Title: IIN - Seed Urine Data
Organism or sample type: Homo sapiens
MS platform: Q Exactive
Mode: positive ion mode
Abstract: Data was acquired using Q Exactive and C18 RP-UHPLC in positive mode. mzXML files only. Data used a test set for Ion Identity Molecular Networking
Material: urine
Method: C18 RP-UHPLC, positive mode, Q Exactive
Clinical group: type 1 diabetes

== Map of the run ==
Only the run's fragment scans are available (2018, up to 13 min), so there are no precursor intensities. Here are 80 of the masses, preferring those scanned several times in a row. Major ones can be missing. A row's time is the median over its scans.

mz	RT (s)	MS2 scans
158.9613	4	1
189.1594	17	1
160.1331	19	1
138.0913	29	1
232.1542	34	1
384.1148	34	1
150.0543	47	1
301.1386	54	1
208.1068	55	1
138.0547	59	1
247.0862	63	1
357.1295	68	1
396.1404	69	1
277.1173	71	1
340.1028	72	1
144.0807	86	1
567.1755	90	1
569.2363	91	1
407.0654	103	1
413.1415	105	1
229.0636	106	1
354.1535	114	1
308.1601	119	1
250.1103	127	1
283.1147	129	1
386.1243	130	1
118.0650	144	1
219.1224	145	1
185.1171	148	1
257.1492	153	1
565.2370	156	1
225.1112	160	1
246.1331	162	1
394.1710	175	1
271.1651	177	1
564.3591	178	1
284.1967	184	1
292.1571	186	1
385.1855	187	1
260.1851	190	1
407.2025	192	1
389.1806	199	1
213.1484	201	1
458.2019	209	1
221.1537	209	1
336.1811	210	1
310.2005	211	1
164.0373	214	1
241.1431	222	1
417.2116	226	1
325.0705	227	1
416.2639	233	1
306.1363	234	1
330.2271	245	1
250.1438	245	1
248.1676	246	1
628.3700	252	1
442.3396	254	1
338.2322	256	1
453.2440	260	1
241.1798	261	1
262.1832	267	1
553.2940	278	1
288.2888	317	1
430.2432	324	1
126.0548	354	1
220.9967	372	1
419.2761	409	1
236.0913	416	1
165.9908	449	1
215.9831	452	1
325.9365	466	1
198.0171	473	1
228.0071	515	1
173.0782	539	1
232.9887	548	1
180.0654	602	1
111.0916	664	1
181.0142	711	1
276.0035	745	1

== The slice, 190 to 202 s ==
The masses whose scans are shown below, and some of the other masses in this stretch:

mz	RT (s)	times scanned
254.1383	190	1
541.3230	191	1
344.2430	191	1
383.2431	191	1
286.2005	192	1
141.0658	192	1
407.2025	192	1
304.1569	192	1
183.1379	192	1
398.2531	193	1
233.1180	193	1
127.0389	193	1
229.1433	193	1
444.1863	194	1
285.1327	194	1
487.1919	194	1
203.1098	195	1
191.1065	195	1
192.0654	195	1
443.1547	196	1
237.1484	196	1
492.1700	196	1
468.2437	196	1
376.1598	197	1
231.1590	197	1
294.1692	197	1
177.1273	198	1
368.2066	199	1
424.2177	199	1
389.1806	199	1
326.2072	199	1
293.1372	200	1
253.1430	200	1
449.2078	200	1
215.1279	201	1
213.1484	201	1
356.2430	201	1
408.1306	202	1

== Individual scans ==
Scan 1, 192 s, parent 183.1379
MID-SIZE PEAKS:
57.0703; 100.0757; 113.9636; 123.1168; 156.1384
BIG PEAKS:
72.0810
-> C11H19O2+; most likely C11H18O2 as [M+H]+. No structure assigned. Some main peaks are unassigned, so the spectrum may be mixed.

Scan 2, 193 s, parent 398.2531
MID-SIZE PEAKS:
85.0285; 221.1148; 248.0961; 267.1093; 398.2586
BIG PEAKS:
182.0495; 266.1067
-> Best ion formula, uncertain: C21H36NO6+. This scan alone may not settle the call. Some main peaks are unassigned, so the spectrum may be mixed.

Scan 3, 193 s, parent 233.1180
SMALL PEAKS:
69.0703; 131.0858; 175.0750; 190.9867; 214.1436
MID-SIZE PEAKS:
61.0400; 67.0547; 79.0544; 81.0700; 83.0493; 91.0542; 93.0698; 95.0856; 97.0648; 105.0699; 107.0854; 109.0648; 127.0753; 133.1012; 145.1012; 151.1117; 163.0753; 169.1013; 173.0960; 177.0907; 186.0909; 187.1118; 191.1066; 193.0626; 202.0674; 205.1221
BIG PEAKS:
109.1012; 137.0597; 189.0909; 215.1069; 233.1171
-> C14H17O3+; most likely C14H16O3 as [M+H]+. No structure assigned. Confidence 0.75.
Fragment ions: 233.1171 C14H17O3+ precursor | 215.1069 C14H15O2+ | 205.1221 C13H17O2+ | 191.1066 C12H15O2+ | 189.0909 C12H13O2+ | 187.1118 C13H15O+ | 177.0907 C11H13O2+ | 175.0750 C11H11O2+ | 173.0960 C12H13O+ | 169.1013 C13H13+ | 163.0753 C10H11O2+ | 151.1117 C10H15O+ | 145.1012 C11H13+ | 137.0597 C8H9O2+ | 133.1012 C10H13+ | 131.0858 C10H11+ | 127.0753 C7H11O2+ | 109.1012 C8H13+ | 109.0648 C7H9O+ | 107.0854 C8H11+ | 105.0699 C8H9+ | 97.0648 C6H9O+ | 95.0856 C7H11+ | 93.0698 C7H9+ | 91.0542 C7H7+ | 83.0493 C5H7O+ | 81.0700 C6H9+ | 79.0544 C6H7+ | 69.0703 C5H9+ | 67.0547 C5H7+

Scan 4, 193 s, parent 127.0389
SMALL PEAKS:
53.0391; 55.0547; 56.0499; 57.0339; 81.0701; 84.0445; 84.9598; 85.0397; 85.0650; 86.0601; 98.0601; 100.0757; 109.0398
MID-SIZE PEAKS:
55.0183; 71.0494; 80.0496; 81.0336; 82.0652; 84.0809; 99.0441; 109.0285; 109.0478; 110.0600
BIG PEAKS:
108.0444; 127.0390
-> Losses from the precursor: H2O to 109.0285, CO to 99.0441, CH2O2 to 81.0336. Fragments with one fitting formula: 109.0285 C6H5O2+, 99.0441 C5H7O2+, 85.0397 C3H5N2O+, 81.0336 C5H5O+, 71.0494 C4H7O+, 55.0547 C4H7+, 55.0183 C3H3O+, 53.0391 C4H5+.

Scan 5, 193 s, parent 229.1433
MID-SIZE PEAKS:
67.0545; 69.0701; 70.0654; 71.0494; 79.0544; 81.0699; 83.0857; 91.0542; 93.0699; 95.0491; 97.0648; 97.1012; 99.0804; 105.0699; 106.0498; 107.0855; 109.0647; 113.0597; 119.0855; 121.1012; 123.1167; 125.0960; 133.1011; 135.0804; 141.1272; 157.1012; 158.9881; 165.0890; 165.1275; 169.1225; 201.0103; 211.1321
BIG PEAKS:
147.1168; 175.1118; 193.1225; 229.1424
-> Best formula C12H20O4 as [M+H]+; not identified further.
Fragment ions: 229.1424 C12H21O4+ precursor | 211.1321 C12H19O3+ | 193.1225 C12H17O2+ | 175.1118 C12H15O+ | 169.1225 C10H17O2+ | 165.1275 C11H17O+ | 157.1012 C12H13+ | 147.1168 C11H15+ | 141.1272 C9H17O+ | 135.0804 C9H11O+ | 133.1011 C10H13+ | 125.0960 C8H13O+ | 123.1167 C9H15+ | 121.1012 C9H13+ | 119.0855 C9H11+ | 113.0597 C6H9O2+ | 109.0647 C7H9O+ | 107.0855 C8H11+ | 105.0699 C8H9+ | 99.0804 C6H11O+ | 97.1012 C7H13+ | 97.0648 C6H9O+ | 95.0491 C6H7O+ | 93.0699 C7H9+ | 91.0542 C7H7+ | 83.0857 C6H11+ | 81.0699 C6H9+ | 79.0544 C6H7+ | 71.0494 C4H7O+ | 69.0701 C5H9+ | 67.0545 C5H7+

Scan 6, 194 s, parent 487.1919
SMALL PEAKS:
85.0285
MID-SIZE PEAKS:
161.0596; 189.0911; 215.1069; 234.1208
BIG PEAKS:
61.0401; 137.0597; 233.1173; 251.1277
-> Ranked ion formulas (unconfirmed): C21H31N2O11+, score 0.66. Under C21H31N2O11+: fragment formulas: 251.1277 C14H19O4+, 233.1173 C14H17O3+, 215.1069 C14H15O2+, 189.0911 C12H13O2+, 161.0596 C10H9O2+, 137.0597 C8H9O2+, 85.0285 C4H5O2+.

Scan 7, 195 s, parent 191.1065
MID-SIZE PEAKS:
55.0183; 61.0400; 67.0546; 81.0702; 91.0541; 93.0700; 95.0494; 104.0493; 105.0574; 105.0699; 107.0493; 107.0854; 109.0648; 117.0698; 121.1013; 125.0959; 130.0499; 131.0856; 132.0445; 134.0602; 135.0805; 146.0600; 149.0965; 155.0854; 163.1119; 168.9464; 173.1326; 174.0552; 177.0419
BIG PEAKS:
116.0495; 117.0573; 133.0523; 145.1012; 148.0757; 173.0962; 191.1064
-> Composition C12H15O2+; not identified further. Some main peaks are unassigned, so the spectrum may be mixed.

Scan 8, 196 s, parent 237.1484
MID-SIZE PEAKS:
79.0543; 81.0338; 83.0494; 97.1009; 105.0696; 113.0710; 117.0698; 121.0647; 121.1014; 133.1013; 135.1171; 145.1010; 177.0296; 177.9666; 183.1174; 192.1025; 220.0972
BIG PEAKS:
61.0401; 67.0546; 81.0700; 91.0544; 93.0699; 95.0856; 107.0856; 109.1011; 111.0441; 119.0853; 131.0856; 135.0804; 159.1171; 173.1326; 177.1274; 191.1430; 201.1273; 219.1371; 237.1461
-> Losses from the precursor: H2O to 219.1371, 2 H2O to 201.1273, C2H4O2 to 177.1274, CH2O2 + H2O to 173.1326. Fragments with one fitting formula: 173.1326 C13H17+, 159.1171 C12H15+, 145.1010 C11H13+, 135.1171 C10H15+, 135.0804 C9H11O+, 133.1013 C10H13+, 131.0856 C10H11+, 121.1014 C9H13+, 121.0647 C8H9O+, 119.0853 C9H11+, 117.0698 C9H9+, 111.0441 C6H7O2+, 109.1011 C8H13+, 107.0856 C8H11+, 105.0696 C8H9+, 97.1009 C7H13+, 95.0856 C7H11+, 93.0699 C7H9+, 91.0544 C7H7+, 83.0494 C5H7O+, 81.0700 C6H9+, 81.0338 C5H5O+, 79.0543 C6H7+, 67.0546 C5H7+. Often a marker: 91.0544 (benzyl or tropylium); isomers are possible.

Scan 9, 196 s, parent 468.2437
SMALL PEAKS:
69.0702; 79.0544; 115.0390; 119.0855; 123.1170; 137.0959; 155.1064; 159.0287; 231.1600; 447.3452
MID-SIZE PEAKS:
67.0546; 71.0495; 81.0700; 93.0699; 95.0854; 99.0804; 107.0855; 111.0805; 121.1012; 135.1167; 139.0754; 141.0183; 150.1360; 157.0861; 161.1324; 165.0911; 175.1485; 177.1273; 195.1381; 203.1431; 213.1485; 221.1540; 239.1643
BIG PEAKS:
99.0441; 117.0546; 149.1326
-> C20H38NO11+; most likely C20H34O11 as [M+NH4]+. No structure assigned. This scan alone may not settle the call. Confidence 0.92.
Fragment ions: 239.1643 C14H23O3+ | 231.1600 C12H23O4+ | 221.1540 C14H21O2+ | 213.1485 C12H21O3+ | 203.1431 C14H19O+ | 195.1381 C12H19O2+ | 177.1273 C12H17O+ | 175.1485 C13H19+ | 165.0911 C10H13O2+ | 161.1324 C12H17+ | 159.0287 C6H7O5+ | 157.0861 C8H13O3+ | 155.1064 C9H15O2+ | 149.1326 C11H17+ | 141.0183 C6H5O4+ | 139.0754 C8H11O2+ | 137.0959 C9H13O+ | 135.1167 C10H15+ | 123.1170 C9H15+ | 121.1012 C9H13+ | 119.0855 C9H11+ | 117.0546 C5H9O3+ | 115.0390 C5H7O3+ | 111.0805 C7H11O+ | 107.0855 C8H11+ | 99.0804 C6H11O+ | 99.0441 C5H7O2+ | 95.0854 C7H11+ | 93.0699 C7H9+ | 81.0700 C6H9+ | 79.0544 C6H7+ | 71.0495 C4H7O+ | 69.0702 C5H9+ | 67.0546 C5H7+

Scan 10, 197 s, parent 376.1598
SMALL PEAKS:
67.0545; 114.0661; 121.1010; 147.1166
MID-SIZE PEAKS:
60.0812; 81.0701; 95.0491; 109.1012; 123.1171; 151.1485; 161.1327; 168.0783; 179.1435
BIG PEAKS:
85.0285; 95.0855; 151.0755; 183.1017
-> Composition C16H26NO9+; not identified further. Confidence 1.00.
Fragment ions: 183.1017 C10H15O3+ | 179.1435 C12H19O+ | 161.1327 C12H17+ | 151.1485 C11H19+ | 151.0755 C9H11O2+ | 147.1166 C11H15+ | 123.1171 C9H15+ | 121.1010 C9H13+ | 109.1012 C8H13+ | 95.0855 C7H11+ | 95.0491 C6H7O+ | 85.0285 C4H5O2+ | 81.0701 C6H9+ | 67.0545 C5H7+

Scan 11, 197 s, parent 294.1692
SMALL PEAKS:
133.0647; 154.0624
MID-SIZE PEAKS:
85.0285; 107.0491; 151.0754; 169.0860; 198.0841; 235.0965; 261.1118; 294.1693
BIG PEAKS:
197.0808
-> Best ion formula, uncertain: C16H24NO4+. Confidence 0.63.
Fragment ions: 294.1693 C16H24NO4+ precursor | 235.0965 C13H15O4+ | 197.0808 C10H13O4+ | 169.0860 C9H13O3+ | 151.0754 C9H11O2+ | 133.0647 C9H9O+ | 107.0491 C7H7O+ | 85.0285 C4H5O2+

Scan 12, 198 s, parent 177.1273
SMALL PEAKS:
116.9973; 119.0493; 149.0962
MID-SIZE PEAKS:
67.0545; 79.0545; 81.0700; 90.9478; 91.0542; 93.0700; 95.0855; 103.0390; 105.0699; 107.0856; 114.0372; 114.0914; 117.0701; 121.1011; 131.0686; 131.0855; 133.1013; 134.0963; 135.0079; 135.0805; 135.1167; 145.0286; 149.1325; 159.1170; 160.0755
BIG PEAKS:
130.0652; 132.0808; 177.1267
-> Composition C12H17O+; not identified further. This scan alone may not settle the call. Some main peaks are unassigned, so the spectrum may be mixed.

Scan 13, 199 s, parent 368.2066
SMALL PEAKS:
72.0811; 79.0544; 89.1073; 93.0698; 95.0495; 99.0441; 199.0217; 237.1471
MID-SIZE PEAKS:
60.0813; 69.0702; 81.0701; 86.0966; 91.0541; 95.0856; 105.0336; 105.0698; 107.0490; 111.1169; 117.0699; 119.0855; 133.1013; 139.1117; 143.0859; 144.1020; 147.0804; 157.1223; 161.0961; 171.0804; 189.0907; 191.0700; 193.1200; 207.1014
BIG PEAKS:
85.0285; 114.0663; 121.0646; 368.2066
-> C19H30NO6+; most likely C19H29NO6 as [M+H]+. No structure assigned. Confidence 0.83.
Fragment ions: 368.2066 C19H30NO6+ precursor | 207.1014 C12H15O3+ | 191.0700 C11H11O3+ | 189.0907 C12H13O2+ | 171.0804 C12H11O+ | 161.0961 C11H13O+ | 157.1223 C9H17O2+ | 147.0804 C10H11O+ | 144.1020 C7H14NO2+ | 143.0859 C11H11+ | 139.1117 C9H15O+ | 133.1013 C10H13+ | 121.0646 C8H9O+ | 119.0855 C9H11+ | 117.0699 C9H9+ | 111.1169 C8H15+ | 107.0490 C7H7O+ | 105.0698 C8H9+ | 105.0336 C7H5O+ | 99.0441 C5H7O2+ | 95.0856 C7H11+ | 95.0495 C6H7O+ | 93.0698 C7H9+ | 91.0541 C7H7+ | 86.0966 C5H12N+ | 85.0285 C4H5O2+ | 81.0701 C6H9+ | 79.0544 C6H7+ | 72.0811 C4H10N+ | 69.0702 C5H9+ | 60.0813 C3H10N+

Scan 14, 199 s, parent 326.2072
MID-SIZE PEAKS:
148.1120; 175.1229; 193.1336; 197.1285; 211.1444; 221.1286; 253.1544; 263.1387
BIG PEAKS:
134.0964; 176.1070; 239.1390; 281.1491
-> Best ion formula, uncertain: C16H28N3O4+. Confidence 0.59.
Fragment ions: 281.1491 C14H21N2O4+ | 263.1387 C14H19N2O3+ | 253.1544 C13H21N2O3+ | 239.1390 C12H19N2O3+ | 221.1286 C12H17N2O2+ | 211.1444 C11H19N2O2+ | 197.1285 C10H17N2O2+ | 193.1336 C11H17N2O+ | 176.1070 C11H14NO+ | 175.1229 C11H15N2+ | 148.1120 C10H14N+ | 134.0964 C9H12N+

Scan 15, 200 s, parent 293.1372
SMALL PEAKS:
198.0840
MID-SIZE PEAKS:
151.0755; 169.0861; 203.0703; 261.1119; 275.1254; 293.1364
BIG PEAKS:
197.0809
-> Ranked ion formulas (unconfirmed): C16H21O5+, score 0.89; C15H18N4NaO+, score 0.09. Top candidate: [M+H]+ of C16H20O5. Under C16H21O5+: assigned ions: 261.1119 C15H17O4+, 203.0703 C12H11O3+, 197.0809 C10H13O4+, 169.0861 C9H13O3+, 151.0755 C9H11O2+.

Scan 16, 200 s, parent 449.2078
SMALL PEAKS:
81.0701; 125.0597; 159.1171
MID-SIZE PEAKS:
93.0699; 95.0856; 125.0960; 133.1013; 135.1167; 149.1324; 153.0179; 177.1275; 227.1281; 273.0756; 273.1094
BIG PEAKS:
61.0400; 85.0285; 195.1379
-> Fragments with one fitting formula: 149.1324 C11H17+, 135.1167 C10H15+, 133.1013 C10H13+, 125.0960 C8H13O+, 95.0856 C7H11+, 93.0699 C7H9+, 85.0285 C4H5O2+. Ranked ion formulas (unconfirmed): C21H34N2NaO5S+, score 0.10.

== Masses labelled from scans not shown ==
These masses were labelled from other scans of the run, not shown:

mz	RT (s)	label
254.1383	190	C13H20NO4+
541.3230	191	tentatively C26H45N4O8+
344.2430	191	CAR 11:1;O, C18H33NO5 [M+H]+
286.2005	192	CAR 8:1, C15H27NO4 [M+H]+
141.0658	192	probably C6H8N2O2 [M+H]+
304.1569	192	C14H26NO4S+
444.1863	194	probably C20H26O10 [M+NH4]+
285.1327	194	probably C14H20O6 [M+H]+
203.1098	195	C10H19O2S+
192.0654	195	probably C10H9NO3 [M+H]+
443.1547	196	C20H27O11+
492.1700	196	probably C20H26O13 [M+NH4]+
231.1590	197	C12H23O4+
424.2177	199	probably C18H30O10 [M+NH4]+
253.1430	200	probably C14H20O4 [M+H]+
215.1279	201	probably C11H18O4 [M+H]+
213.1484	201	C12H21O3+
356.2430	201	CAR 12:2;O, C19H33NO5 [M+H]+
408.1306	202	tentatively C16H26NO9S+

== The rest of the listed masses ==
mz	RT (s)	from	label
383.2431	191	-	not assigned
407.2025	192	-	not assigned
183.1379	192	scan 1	probably C11H18O2 [M+H]+ (the spectrum may be mixed)
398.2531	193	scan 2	tentatively C21H36NO6+ (the spectrum may be mixed)
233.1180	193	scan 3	probably C14H16O3 [M+H]+
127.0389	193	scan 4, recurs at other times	not assigned (perhaps background, or a peak's tail)
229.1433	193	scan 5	probably C12H20O4 [M+H]+
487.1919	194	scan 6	not assigned
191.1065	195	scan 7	probably C12H15O2+ (the spectrum may be mixed)
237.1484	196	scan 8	not assigned
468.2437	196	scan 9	probably C20H34O11 [M+NH4]+
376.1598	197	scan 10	C16H26NO9+
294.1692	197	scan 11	tentatively C16H24NO4+
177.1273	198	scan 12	probably C12H17O+ (the spectrum may be mixed)
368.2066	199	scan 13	probably C19H29NO6 [M+H]+
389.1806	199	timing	probably [M+H-H2O]+ of the molecule that gives 424.2177 (C18H30O10)
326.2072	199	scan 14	tentatively C16H28N3O4+
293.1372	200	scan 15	not assigned
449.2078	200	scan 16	not assigned

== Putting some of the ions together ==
- At 199 s, 2 masses probably come from one molecule, C18H30O10: 424.2177 [M+NH4]+ and 389.1806 [M+H-H2O]+.